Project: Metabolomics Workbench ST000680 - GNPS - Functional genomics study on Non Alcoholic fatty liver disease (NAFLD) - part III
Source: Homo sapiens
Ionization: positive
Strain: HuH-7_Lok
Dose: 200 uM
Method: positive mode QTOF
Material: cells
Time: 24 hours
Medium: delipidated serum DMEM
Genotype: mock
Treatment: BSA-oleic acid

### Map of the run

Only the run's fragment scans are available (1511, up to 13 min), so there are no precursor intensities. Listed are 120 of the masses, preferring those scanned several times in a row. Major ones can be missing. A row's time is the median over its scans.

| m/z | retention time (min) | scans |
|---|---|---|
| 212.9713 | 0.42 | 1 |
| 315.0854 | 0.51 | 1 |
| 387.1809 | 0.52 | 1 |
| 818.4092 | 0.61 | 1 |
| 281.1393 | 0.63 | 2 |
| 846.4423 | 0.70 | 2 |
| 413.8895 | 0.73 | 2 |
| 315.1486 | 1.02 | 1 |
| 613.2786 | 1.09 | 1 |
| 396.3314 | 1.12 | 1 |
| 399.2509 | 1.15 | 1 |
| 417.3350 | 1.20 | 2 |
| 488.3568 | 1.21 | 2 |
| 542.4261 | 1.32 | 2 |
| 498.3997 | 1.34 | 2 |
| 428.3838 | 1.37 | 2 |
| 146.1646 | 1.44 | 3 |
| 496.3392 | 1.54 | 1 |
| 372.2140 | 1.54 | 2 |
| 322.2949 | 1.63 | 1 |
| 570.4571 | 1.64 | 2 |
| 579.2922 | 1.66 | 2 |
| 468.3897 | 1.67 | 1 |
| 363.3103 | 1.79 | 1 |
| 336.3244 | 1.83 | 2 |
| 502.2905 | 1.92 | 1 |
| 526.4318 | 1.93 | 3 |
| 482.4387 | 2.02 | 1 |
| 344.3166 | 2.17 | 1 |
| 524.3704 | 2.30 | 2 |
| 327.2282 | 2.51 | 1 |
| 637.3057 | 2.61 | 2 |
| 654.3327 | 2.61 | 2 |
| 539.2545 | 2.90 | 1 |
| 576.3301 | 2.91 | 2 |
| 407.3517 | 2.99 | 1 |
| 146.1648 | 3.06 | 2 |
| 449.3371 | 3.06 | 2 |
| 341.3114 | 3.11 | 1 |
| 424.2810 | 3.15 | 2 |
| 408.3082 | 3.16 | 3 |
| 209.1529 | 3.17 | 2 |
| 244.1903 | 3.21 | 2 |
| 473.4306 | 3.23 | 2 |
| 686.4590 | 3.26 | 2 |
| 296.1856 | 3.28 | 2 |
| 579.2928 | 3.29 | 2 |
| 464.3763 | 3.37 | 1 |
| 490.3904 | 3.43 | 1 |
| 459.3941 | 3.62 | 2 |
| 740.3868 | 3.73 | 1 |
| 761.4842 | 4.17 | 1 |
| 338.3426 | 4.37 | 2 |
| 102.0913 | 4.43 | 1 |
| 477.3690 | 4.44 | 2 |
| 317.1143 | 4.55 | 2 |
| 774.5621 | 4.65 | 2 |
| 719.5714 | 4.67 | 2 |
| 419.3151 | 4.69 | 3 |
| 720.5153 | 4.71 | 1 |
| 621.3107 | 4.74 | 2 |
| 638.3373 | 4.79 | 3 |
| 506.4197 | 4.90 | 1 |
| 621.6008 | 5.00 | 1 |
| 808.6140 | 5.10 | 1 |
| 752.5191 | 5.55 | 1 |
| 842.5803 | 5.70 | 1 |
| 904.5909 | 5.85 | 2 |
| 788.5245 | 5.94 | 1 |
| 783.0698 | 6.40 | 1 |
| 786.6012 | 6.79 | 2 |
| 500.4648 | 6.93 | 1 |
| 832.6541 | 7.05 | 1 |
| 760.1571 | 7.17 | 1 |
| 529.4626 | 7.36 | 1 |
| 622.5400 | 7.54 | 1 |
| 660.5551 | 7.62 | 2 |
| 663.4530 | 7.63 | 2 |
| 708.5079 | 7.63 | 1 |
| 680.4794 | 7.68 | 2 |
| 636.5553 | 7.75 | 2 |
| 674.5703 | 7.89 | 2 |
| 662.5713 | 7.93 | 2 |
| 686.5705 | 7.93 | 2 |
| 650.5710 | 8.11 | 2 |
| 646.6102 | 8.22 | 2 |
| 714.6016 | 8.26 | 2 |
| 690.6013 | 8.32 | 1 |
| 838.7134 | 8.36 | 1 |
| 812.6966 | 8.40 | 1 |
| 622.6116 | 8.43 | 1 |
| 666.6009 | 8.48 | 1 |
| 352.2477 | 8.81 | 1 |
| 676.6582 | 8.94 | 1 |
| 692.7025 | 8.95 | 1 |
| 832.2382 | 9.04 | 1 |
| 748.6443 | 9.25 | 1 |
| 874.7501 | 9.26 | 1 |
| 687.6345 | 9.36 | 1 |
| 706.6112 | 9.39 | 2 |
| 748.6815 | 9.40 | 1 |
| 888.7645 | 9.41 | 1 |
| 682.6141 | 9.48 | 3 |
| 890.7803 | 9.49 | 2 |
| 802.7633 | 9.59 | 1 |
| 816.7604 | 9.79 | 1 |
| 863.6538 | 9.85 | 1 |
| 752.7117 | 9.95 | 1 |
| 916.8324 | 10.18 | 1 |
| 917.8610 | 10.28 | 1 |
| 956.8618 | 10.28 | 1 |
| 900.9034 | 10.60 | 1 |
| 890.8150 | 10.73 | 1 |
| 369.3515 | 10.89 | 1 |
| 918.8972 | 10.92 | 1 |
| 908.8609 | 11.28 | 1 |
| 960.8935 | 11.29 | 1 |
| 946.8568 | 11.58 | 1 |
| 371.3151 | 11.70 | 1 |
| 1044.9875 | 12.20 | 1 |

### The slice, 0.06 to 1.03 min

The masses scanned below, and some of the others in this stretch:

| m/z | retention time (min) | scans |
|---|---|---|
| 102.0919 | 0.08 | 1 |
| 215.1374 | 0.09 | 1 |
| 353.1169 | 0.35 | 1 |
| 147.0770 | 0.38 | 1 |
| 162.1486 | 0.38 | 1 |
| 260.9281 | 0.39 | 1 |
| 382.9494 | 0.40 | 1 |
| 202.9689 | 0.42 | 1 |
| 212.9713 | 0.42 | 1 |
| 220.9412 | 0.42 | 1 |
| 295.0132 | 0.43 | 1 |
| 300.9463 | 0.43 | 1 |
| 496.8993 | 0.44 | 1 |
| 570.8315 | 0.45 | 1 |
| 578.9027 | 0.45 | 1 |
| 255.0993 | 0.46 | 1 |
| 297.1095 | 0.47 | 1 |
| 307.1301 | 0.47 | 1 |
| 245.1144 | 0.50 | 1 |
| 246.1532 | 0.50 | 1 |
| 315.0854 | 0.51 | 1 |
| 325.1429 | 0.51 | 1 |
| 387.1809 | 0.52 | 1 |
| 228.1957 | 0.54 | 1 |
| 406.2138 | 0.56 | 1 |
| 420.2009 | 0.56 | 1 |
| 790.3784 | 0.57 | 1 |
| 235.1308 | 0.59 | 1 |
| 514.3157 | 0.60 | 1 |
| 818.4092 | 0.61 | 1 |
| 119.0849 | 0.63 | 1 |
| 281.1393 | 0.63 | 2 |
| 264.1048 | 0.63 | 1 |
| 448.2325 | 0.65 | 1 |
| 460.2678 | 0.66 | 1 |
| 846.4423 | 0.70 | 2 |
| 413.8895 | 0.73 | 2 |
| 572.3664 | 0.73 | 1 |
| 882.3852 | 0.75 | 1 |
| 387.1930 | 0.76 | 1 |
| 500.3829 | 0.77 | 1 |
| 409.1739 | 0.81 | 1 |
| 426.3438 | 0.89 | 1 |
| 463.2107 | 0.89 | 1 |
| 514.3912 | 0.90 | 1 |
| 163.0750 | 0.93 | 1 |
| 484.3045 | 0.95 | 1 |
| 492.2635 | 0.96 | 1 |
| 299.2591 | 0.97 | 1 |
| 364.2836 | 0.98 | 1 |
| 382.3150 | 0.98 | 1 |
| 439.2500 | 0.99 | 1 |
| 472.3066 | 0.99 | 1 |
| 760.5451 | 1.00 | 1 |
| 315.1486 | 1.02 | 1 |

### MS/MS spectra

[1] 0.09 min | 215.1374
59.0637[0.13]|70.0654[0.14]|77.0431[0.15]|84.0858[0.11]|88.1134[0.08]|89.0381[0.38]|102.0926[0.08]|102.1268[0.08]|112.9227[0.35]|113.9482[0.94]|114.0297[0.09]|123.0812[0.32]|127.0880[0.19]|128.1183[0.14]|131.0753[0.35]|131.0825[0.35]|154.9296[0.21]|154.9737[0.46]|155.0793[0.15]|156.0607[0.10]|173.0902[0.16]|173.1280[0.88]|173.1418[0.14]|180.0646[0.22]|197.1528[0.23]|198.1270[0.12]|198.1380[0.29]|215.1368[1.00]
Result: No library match. Formula: undetermined. Losses from the precursor: C2H2O to 173.1280, C3H6 to 173.0902. Small ions: 102.1268 C6H16N+, 70.0654 C4H8N+.

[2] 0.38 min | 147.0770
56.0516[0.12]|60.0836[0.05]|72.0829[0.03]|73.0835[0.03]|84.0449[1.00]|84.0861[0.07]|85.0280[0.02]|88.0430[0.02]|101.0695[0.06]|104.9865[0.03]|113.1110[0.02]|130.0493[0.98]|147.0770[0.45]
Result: [M+H]+ of C5H10N2O3, probably Glutamine, NC(=O)CCC(N)C(=O)O. This scan alone may not settle the call. Estimated probability 0.85.
Candidates for C5H10N2O3 [M+H]+, with the chance of each:
Glutamine, NC(=O)CCC(N)C(=O)O: 85%
other: 15%

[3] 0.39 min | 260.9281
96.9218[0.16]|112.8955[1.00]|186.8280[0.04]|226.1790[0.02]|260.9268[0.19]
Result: Likely inorganic or metal-containing ion. Estimated probability 0.80.

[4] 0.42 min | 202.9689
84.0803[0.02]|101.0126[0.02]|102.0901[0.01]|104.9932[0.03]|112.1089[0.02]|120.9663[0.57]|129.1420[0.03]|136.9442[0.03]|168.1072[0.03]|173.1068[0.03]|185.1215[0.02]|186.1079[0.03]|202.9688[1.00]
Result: Likely salt cluster ion: C4H6O4Na2K+. Estimated probability 0.97.

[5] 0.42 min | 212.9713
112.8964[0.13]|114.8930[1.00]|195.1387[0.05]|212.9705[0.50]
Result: Likely inorganic or metal-containing ion. Estimated probability 0.65.

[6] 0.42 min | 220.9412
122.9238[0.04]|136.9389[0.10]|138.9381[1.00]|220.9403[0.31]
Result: Likely inorganic or metal-containing ion. Estimated probability 0.80.

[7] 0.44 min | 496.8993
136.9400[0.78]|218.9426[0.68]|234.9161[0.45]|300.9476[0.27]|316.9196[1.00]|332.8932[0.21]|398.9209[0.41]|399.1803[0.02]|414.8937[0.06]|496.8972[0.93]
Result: Likely inorganic or metal-containing ion. Estimated probability 0.80.

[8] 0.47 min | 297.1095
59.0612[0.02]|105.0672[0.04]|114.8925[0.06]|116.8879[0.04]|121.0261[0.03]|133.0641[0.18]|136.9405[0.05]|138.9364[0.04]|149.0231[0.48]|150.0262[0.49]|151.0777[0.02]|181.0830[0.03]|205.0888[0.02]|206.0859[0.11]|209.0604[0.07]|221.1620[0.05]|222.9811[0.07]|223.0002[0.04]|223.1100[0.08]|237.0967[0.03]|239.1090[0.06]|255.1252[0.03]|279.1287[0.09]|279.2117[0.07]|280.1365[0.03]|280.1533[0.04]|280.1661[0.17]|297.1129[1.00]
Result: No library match. Formula: undetermined. Losses from the precursor: C2H2O3 to 223.1100. Small ions: 59.0612 C2H7N2+.

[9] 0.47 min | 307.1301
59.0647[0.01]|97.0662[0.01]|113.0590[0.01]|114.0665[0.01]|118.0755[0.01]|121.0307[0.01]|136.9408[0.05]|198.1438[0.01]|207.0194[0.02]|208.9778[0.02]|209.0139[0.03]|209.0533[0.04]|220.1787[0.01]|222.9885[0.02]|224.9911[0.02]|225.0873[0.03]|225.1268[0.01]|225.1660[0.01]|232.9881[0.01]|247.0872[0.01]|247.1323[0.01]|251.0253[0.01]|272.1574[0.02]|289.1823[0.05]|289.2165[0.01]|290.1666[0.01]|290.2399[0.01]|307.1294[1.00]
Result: Best ion formula, uncertain: C15H19N2O5+. This spectrum alone may not be enough to confirm it.

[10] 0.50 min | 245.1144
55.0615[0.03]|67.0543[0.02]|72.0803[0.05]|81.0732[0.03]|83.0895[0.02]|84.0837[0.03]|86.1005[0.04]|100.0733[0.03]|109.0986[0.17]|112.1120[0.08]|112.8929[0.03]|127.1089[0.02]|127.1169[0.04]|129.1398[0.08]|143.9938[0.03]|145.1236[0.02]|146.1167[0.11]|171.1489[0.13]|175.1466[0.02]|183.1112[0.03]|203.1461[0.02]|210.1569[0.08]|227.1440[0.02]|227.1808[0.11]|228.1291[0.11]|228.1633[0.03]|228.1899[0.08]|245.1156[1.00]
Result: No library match. Formula: undetermined. Small ions: 112.1120 C7H14N+, 72.0803 C4H10N+, 67.0543 C5H7+.

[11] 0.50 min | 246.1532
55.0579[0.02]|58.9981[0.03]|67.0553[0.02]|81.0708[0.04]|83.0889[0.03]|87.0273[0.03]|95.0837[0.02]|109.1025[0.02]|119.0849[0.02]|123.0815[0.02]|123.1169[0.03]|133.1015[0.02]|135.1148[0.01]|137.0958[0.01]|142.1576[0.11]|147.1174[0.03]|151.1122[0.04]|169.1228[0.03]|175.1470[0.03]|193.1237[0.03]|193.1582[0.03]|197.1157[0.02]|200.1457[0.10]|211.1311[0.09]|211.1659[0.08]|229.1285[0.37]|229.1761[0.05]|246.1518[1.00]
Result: Assigned ions: 200.1457 C11H22NS+, 151.1122 C10H15O+. Best ion formula, uncertain: C12H24NO2S+.

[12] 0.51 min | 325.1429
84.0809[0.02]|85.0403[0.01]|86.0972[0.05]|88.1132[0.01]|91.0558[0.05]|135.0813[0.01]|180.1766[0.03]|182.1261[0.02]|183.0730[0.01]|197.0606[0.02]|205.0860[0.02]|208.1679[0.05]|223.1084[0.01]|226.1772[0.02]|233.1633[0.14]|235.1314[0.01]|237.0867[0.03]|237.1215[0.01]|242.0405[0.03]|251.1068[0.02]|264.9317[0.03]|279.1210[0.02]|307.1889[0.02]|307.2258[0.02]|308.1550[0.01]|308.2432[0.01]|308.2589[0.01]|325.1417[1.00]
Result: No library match. Formula: undetermined. Small ions: 86.0972 C5H12N+, 85.0403 C3H5N2O+, 84.0809 C5H10N+. Often a marker: 86.0972 (leucine or isoleucine immonium); isomers are possible.

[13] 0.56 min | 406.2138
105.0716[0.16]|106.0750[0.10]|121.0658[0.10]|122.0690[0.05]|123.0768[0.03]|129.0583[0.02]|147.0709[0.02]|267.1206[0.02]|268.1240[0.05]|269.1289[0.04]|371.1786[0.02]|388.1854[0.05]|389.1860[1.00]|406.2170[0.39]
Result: Best ion formula, uncertain: C22H30NO6+. The selected precursor is its M+2 isotope peak.

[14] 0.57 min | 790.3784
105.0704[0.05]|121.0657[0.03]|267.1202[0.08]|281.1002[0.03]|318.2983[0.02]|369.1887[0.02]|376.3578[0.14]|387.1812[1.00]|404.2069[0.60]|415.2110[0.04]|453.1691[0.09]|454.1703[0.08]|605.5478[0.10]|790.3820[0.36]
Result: C44H56NO12+; most likely C22H26O6 as [2M+NH4]+. No structure assigned. Another ion of the same compound would help confirm this. Estimated probability 0.72.

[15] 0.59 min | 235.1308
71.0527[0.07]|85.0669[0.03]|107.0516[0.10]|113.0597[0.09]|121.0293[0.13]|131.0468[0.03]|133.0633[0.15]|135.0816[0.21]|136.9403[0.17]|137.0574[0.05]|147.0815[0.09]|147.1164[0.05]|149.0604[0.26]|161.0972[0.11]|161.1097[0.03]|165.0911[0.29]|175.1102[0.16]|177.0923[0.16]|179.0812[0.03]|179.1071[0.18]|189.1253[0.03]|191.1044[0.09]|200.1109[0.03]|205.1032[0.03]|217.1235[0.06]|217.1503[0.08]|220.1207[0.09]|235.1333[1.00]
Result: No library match. Formula: undetermined. Losses from the precursor: CH2O2 to 189.1253, C2H4O2 to 175.1102. Small ions: 147.1164 C11H15+, 113.0597 C6H9O2+.

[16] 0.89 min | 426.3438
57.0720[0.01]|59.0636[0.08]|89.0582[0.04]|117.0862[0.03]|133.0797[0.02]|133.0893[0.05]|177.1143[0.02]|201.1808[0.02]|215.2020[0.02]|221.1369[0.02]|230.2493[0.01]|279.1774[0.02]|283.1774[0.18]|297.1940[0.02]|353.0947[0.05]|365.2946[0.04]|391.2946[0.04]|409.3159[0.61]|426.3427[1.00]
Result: C21H48NO7+; most likely C21H44O7 as [M+NH4]+. No structure assigned. Estimated probability 0.79.
Candidates for C21H44O7 [M+NH4]+, with the chance of each:
CCCCCCCCCOCCOCCOCCOCCOCCOCCO: 52%
other: 48%

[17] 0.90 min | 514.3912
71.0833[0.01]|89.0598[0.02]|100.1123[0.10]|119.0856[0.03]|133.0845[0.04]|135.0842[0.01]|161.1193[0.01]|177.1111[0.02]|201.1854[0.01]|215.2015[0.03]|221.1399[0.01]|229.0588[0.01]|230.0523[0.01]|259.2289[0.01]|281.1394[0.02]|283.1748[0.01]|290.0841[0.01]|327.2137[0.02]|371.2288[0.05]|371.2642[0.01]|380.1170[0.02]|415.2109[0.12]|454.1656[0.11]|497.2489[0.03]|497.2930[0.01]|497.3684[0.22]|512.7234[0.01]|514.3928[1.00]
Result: Fragments: 497.3684 C25H53O9+, 371.2288 C16H35O9+, 215.2015 C13H27O2+, 177.1111 C8H17O4+, 119.0856 C9H11+, 89.0598 C4H9O2+. Best ion formula, uncertain: C25H56NO9+. Estimated probability 0.81.

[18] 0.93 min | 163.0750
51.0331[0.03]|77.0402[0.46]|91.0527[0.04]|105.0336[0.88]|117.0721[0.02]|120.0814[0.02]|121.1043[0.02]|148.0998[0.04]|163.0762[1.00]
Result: C10H11O2+; most likely C10H10O2 as [M+H]+. No structure assigned. This scan alone may not settle the call. Estimated probability 0.76.
Candidates for C10H10O2 [M+H]+, with the chance of each:
[6-(2-methoxyethenyl)cyclohexa-2,4-dien-1-ylidene]methanone, COC=CC1C=CC=CC1=C=O: 11%
1-(7-methoxycyclohepta-1,3,4,6-tetraen-1-yl)ethanone, COC1=CC=C=CC=C1C(C)=O: 10%
Benzoylacetone, CC(=O)CC(=O)c1ccccc1: 8%
cyclopropyl benzoate, O=C(OC1CC1)c1ccccc1: 3%
other: 68%

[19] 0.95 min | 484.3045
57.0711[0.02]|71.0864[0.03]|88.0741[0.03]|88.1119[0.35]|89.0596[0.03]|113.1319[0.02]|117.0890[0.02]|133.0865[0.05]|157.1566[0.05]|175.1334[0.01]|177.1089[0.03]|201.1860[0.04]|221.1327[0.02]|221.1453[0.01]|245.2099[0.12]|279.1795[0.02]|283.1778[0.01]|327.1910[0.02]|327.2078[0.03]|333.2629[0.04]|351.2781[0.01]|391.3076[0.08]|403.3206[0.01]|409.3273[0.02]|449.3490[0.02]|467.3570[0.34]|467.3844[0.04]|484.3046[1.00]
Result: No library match. Formula: undetermined. Small ions: 133.0865 C6H13O3+, 113.1319 C8H17+, 89.0596 C4H9O2+, 88.1119 C5H14N+, 71.0864 C5H11+. Often a marker: 133.0865 (polyethylene glycol unit); isomers are possible.

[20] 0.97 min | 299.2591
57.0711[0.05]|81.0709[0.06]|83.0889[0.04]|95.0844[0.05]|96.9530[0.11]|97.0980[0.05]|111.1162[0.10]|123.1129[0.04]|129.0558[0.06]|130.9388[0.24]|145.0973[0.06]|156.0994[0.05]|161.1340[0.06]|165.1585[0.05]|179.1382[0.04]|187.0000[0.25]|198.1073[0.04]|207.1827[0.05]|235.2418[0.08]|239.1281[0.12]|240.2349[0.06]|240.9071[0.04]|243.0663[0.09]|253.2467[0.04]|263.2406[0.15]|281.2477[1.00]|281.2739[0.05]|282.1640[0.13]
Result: Best ion formula, uncertain: C18H35O3+. This scan alone may not settle the call. Estimated probability 0.66.
Candidates for C18H34O3 [M+H]+, with the chance of each:
10-Oxooctadecanoic acid, CCCCCCCCC(=O)CCCCCCCCC(=O)O: 8%
9-Oxooctadecanoic acid, CCCCCCCCCC(=O)CCCCCCCC(=O)O: 4%
FA 18:1+1O, CCCCCCCCC1OC1CCCCCCCC(=O)O: 4%
11-Oxooctadecanoic acid, CCCCCCCC(=O)CCCCCCCCCC(=O)O: 4%
8-oxo-octadecanoic acid, CCCCCCCCCCC(=O)CCCCCCC(=O)O: 3%
other: 77%

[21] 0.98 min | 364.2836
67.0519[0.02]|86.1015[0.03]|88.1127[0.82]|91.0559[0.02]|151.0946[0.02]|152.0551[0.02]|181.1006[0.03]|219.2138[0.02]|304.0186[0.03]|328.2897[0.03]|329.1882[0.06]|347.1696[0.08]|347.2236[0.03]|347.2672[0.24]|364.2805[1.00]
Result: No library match. Candidate ion formulas, none certain: C22H38NO3+, score 0.19. Small ions: 88.1127 C5H14N+.

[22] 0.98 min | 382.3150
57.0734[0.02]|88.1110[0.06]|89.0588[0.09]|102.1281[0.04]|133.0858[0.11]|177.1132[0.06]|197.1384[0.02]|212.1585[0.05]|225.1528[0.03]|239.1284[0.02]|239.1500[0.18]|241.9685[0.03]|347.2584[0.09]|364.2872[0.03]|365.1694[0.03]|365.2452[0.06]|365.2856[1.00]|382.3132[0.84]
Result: The ion is C19H44NO6+. This scan alone may not settle the call.

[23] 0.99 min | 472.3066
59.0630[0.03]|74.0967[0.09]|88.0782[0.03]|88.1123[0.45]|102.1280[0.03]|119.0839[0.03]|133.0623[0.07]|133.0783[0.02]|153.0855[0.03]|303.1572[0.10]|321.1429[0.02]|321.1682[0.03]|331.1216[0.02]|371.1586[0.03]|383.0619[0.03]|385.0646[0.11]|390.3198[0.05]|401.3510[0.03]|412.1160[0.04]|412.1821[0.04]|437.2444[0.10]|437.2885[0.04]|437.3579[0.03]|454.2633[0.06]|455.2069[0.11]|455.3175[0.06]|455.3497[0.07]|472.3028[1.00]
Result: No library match. Candidate ion formulas, none certain: C28H42NO5+, score 0.13. Small ions: 102.1280 C6H16N+, 88.1123 C5H14N+, 74.0967 C4H12N+.

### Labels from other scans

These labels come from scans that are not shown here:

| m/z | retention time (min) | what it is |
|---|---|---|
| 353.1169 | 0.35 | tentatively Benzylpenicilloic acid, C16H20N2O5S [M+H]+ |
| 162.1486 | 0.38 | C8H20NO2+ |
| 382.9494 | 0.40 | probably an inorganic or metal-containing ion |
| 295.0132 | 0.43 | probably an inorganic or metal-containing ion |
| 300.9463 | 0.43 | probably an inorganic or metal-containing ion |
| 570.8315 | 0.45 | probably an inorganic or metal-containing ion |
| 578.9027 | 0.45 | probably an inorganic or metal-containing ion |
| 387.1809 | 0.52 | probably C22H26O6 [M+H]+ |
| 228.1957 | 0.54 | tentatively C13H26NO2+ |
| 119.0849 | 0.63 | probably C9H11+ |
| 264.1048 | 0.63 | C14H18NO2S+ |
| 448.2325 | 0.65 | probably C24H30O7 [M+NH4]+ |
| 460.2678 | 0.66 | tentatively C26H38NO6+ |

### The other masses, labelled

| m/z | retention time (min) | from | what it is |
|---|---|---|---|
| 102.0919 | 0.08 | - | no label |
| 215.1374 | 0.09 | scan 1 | no label |
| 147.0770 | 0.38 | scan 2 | likely Glutamine, C5H10N2O3 [M+H]+ |
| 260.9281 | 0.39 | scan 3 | probably an inorganic or metal-containing ion |
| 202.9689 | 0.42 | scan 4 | probably a salt cluster ion |
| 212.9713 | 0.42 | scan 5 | probably an inorganic or metal-containing ion |
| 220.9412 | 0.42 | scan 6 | probably an inorganic or metal-containing ion |
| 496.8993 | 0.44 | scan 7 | probably an inorganic or metal-containing ion |
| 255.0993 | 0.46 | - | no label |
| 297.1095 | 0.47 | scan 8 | no label |
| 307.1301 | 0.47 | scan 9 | tentatively C15H19N2O5+ |
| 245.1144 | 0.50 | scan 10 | no label |
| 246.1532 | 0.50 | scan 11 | tentatively C12H24NO2S+ |
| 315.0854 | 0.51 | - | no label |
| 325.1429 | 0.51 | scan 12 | no label |
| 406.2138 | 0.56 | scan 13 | perhaps an isotope peak of C22H30NO6+ |
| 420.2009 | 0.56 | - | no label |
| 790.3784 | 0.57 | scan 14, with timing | probably [2M+NH4]+ of the molecule that gives 387.1809 (C22H26O6) |
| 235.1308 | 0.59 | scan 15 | no label |
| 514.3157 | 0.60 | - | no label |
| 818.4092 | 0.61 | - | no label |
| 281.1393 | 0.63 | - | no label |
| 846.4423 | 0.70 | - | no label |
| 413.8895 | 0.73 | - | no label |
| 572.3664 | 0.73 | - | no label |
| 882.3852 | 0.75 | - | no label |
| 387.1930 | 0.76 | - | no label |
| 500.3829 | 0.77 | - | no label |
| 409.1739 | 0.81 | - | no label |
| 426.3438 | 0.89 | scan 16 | probably C21H44O7 [M+NH4]+ |
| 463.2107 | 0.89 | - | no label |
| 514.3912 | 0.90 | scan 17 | tentatively C25H56NO9+ |
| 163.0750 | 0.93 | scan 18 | probably C10H10O2 [M+H]+ |
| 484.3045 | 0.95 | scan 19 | no label |
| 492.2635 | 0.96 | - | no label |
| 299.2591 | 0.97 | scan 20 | tentatively C18H35O3+ |
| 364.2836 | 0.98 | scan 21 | no label |
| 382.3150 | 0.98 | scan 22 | probably C19H44NO6+ |
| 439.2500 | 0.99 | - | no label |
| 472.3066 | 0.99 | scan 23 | no label |
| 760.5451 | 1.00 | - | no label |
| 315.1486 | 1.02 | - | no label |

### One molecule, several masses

- At 0.52 min, 2 masses probably come from one molecule, C22H26O6: 387.1809 [M+H]+ and 790.3784 [2M+NH4]+.